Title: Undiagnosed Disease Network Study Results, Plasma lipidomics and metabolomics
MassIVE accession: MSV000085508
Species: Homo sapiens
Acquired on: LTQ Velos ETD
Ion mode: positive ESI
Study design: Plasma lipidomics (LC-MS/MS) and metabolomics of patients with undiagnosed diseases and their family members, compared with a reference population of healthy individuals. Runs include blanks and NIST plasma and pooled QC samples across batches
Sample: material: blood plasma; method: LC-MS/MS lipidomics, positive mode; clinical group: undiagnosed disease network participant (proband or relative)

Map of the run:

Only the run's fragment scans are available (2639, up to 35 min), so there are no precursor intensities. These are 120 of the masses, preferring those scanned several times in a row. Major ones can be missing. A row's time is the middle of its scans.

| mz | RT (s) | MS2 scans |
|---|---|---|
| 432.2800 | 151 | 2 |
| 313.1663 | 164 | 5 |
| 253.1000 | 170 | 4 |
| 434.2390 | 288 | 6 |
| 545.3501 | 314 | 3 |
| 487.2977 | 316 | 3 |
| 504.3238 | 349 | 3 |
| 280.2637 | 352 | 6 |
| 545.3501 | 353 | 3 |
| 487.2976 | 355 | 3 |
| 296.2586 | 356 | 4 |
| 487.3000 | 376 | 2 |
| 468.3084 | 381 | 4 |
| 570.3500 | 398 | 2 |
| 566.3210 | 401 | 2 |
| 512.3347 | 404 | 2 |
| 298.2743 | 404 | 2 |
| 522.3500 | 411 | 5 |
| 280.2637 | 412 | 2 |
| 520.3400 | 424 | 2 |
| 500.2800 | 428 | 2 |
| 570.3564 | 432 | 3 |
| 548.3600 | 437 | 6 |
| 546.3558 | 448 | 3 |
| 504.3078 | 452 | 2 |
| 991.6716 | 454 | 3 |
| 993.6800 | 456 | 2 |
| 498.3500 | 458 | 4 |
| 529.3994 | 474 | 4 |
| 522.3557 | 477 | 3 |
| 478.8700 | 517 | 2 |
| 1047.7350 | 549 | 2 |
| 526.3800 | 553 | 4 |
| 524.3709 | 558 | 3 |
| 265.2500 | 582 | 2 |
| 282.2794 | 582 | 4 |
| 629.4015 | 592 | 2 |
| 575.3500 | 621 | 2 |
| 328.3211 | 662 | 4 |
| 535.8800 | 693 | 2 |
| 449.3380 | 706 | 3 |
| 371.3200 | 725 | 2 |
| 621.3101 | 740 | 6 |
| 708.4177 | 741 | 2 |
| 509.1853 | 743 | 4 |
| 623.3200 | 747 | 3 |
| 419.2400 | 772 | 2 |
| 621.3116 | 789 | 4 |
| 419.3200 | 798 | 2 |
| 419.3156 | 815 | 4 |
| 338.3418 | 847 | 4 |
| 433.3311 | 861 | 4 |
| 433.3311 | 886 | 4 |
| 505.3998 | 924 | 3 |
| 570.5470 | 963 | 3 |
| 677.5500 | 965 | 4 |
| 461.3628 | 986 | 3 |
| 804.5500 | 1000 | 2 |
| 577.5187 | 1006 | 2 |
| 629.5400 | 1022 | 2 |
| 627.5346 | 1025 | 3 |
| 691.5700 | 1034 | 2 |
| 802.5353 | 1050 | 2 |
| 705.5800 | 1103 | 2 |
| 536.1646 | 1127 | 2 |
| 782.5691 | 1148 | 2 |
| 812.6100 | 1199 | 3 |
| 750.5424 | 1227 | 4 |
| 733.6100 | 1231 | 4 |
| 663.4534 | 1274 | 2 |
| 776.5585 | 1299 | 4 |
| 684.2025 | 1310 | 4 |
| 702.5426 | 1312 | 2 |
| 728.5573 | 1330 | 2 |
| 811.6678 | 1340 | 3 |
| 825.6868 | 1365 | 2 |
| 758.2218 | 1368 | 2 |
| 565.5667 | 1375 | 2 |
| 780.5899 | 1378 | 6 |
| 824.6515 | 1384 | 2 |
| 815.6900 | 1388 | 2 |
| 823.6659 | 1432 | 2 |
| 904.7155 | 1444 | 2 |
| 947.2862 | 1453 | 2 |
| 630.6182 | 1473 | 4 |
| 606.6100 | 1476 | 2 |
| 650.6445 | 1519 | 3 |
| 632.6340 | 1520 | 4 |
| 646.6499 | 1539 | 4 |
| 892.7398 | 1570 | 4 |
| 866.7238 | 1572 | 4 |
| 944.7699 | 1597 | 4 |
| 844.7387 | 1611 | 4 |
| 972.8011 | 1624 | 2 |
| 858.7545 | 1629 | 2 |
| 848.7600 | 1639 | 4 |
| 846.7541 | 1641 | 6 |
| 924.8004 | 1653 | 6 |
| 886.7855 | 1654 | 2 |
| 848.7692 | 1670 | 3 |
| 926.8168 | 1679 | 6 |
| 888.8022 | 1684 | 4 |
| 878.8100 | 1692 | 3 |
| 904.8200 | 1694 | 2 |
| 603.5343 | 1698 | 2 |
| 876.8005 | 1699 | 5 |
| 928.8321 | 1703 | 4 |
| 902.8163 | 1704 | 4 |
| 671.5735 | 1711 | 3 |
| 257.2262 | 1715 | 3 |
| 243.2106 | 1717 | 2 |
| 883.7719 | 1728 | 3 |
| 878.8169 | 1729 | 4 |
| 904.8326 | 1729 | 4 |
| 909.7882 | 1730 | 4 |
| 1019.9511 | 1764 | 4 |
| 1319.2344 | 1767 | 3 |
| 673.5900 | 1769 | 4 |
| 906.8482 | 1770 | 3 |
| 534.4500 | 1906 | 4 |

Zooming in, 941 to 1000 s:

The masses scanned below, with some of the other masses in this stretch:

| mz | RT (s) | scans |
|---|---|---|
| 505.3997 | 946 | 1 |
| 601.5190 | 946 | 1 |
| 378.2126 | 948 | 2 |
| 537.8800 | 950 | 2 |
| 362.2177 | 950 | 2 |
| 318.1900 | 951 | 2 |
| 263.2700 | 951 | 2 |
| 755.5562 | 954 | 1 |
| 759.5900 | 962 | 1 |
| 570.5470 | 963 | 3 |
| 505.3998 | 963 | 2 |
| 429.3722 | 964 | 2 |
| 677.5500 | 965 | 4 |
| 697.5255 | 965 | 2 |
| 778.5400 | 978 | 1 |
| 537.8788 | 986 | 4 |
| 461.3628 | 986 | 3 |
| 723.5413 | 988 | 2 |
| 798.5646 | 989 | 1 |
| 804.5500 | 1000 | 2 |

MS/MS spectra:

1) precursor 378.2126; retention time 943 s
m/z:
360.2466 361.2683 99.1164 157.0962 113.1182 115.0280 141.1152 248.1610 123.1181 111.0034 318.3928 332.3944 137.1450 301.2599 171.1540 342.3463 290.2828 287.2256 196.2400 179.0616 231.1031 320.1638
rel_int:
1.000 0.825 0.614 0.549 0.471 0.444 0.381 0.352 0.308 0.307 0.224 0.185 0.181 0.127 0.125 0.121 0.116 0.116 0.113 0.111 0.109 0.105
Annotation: Fragments with one fitting formula: 99.1164 C7H15+. No confident formula. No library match.

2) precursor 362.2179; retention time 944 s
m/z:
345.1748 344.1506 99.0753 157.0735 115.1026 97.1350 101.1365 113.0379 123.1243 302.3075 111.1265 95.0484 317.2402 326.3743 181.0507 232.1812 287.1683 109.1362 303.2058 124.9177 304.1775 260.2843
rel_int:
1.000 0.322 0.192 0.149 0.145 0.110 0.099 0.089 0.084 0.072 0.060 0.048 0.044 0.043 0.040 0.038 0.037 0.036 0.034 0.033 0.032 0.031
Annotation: Ion formula probably C17H32NO7+. A better scan would help confirm this.

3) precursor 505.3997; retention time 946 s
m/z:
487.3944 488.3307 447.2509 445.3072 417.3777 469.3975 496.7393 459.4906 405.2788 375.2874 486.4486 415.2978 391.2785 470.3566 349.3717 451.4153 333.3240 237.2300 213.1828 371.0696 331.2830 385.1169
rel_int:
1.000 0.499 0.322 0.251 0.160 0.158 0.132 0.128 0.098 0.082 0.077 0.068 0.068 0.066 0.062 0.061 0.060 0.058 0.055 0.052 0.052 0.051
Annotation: Ion formula probably C30H53N2O4+.

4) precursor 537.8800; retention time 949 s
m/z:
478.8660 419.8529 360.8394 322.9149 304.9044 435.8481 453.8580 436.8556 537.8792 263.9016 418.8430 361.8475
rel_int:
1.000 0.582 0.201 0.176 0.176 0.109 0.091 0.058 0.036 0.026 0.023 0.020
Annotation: Likely inorganic or metal-containing ion.

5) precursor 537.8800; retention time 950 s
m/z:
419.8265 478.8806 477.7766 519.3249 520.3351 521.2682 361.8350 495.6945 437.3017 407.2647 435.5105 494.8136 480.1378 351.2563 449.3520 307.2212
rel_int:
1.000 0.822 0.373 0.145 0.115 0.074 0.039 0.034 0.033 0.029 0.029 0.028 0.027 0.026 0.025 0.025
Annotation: Likely inorganic or metal-containing ion.

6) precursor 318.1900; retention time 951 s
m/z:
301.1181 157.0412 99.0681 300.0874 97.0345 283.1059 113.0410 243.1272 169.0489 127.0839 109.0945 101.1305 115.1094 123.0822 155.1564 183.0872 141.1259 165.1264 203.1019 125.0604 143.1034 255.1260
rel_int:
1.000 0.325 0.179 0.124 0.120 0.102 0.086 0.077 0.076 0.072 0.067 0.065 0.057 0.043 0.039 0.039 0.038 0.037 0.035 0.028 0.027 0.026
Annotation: The ion is C15H28NO6+. A better scan would help confirm this. Some main peaks are unassigned, so the spectrum may be mixed.

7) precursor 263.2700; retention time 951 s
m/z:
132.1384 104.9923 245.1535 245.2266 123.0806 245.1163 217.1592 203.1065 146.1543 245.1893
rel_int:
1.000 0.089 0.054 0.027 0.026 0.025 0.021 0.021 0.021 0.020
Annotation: Ion formula probably C14H35N2O2+.
Fragment ions: 132.1384 C7H18NO+

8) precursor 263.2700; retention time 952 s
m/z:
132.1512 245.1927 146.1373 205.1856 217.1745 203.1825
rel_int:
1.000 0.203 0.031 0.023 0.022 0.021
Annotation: Ion formula probably C14H35N2O2+. A better scan would help confirm this. Some main peaks are unassigned, so the spectrum may be mixed.

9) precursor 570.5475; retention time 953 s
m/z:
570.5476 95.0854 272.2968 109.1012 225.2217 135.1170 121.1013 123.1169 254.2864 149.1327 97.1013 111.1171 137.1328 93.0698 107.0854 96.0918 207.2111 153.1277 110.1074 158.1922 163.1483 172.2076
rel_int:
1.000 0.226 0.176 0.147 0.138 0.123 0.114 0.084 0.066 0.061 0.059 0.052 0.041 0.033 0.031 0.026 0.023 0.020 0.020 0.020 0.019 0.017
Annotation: Fragments with one fitting formula: 163.1483 C12H19+, 153.1277 C10H17O+, 149.1327 C11H17+, 137.1328 C10H17+, 135.1170 C10H15+, 123.1169 C9H15+, 121.1013 C9H13+, 111.1171 C8H15+, 109.1012 C8H13+, 107.0854 C8H11+, 97.1013 C7H13+, 95.0854 C7H11+, 93.0698 C7H9+. No confident formula. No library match.

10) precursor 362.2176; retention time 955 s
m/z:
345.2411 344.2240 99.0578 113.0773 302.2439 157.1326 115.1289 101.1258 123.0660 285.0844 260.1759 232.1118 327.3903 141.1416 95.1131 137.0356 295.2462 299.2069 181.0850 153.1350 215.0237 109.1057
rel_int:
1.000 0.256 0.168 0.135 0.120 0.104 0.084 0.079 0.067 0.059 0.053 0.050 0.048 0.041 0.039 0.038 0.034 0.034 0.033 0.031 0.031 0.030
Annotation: The ion is C17H32NO7+. A better scan would help confirm this.

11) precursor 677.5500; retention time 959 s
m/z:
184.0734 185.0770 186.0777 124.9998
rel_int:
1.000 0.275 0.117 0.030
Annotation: Likely inorganic or metal-containing ion. A better scan would help confirm this.

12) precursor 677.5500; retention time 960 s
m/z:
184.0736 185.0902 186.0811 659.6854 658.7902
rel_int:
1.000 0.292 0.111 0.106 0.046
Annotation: Likely inorganic or metal-containing ion. A better scan would help confirm this.

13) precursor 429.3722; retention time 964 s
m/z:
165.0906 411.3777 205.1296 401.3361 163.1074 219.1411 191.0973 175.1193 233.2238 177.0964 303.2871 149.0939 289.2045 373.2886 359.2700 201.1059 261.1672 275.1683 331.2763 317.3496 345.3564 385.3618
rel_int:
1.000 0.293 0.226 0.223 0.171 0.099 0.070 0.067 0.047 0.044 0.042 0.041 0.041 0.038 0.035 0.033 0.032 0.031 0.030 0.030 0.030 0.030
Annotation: Ion formula probably C29H49O2+.
Fragment ions: 165.0906 C10H13O2+

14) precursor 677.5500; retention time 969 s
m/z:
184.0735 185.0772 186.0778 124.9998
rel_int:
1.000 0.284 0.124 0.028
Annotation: Ion formula probably C37H76N2O6P+. The selected precursor is its M+2 isotope peak.

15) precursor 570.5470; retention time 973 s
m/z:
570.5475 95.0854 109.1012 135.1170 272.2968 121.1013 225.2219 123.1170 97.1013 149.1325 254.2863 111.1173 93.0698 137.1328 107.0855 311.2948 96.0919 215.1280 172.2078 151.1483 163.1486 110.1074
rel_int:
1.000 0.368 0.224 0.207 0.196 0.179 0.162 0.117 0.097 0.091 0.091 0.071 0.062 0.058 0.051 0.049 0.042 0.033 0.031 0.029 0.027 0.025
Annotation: Fragments with one fitting formula: 163.1486 C12H19+, 151.1483 C11H19+, 149.1325 C11H17+, 137.1328 C10H17+, 135.1170 C10H15+, 123.1170 C9H15+, 121.1013 C9H13+, 111.1173 C8H15+, 109.1012 C8H13+, 107.0855 C8H11+, 97.1013 C7H13+, 95.0854 C7H11+, 93.0698 C7H9+. Tentative formulas, best first: C35H72NO4+, score 0.44. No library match.

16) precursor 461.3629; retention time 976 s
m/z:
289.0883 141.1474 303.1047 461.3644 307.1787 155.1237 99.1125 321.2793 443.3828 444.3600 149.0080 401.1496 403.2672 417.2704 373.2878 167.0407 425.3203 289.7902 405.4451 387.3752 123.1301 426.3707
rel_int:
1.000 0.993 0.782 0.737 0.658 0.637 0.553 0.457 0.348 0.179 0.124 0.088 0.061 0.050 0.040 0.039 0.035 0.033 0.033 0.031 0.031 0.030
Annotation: Ion formula probably C29H49O4+. A better scan would help confirm this. Some main peaks are unassigned, so the spectrum may be mixed.

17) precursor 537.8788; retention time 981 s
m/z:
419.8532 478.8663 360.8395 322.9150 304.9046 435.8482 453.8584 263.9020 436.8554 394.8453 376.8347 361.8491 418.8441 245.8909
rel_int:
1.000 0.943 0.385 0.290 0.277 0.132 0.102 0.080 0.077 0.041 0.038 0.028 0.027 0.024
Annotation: Likely inorganic or metal-containing ion.

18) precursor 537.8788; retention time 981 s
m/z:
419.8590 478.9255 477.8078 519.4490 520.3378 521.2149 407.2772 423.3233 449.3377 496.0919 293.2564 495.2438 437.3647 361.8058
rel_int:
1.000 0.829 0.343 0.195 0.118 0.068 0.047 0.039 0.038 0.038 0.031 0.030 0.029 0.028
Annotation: Likely inorganic or metal-containing ion.

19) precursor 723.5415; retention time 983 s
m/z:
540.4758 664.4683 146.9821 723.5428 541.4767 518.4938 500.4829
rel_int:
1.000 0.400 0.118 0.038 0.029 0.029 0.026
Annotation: Tentatively the lipid SM 34:2;O2 (C39H77N2O6P, [M+Na]+).
Fragment ions: 146.9821 C2H5NaO4P+; 664.4683 C36H68NNaO6P+; 723.5428 C39H77N2NaO6P+ (precursor)

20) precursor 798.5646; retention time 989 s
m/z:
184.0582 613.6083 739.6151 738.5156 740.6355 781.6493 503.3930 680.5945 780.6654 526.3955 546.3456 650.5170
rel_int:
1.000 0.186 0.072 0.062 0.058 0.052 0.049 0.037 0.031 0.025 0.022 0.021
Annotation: Ion formula probably C44H81NO9P+. A better scan would help confirm this.

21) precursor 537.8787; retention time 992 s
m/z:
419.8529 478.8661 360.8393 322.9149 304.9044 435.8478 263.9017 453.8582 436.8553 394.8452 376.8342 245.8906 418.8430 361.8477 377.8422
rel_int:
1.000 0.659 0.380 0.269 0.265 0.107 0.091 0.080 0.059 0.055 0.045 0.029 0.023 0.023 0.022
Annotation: Likely inorganic or metal-containing ion.

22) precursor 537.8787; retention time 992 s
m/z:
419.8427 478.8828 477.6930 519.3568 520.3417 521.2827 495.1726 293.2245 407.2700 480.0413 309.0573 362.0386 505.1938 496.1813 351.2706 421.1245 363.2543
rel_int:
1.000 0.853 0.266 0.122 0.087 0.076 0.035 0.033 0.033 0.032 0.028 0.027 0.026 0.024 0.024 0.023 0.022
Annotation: Likely inorganic or metal-containing ion. A better scan would help confirm this.

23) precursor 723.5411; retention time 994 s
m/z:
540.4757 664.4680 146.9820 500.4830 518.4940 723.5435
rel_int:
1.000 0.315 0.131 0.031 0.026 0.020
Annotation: Tentatively the lipid SM 34:2;O2 (C39H77N2O6P, [M+Na]+).
Fragment ions: 146.9820 C2H5NaO4P+; 664.4680 C36H68NNaO6P+; 723.5435 C39H77N2NaO6P+ (precursor)

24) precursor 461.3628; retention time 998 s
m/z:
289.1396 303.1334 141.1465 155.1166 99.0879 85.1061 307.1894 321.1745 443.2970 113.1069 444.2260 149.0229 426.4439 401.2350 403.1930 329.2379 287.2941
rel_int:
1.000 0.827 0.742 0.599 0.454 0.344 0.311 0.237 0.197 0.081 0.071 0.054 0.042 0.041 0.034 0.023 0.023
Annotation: The ion is C29H49O4+. A better scan would help confirm this. Some main peaks are unassigned, so the spectrum may be mixed.

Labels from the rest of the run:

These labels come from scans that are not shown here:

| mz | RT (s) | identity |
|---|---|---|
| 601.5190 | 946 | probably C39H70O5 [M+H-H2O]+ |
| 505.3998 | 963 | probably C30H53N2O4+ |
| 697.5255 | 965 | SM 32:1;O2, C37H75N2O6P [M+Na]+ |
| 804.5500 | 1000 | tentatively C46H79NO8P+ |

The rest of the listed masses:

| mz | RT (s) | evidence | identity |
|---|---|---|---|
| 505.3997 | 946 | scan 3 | tentatively C30H53N2O4+ |
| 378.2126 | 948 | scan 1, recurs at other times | unknown (perhaps background, or a peak's tail) |
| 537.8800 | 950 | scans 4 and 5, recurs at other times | probably an inorganic or metal-containing ion (perhaps background, or a peak's tail) |
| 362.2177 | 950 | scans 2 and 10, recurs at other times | tentatively C17H32NO7+ (perhaps background, or a peak's tail) |
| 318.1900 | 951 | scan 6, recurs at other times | probably C15H28NO6+ (the spectrum may be mixed) (perhaps background, or a peak's tail) |
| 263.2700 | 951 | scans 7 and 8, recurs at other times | tentatively C14H35N2O2+ (perhaps background, or a peak's tail) |
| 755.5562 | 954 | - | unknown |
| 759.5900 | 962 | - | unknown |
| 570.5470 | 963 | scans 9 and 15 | unknown |
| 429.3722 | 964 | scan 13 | tentatively C29H49O2+ |
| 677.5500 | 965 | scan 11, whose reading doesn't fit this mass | unknown |
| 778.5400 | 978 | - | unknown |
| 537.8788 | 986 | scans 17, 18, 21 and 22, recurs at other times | probably an inorganic or metal-containing ion (perhaps background, or a peak's tail) |
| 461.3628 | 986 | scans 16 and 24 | tentatively C29H49O4+ (the spectrum may be mixed) |
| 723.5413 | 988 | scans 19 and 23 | tentatively SM 34:2;O2, C39H77N2O6P [M+Na]+ |
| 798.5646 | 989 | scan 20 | tentatively C44H81NO9P+ |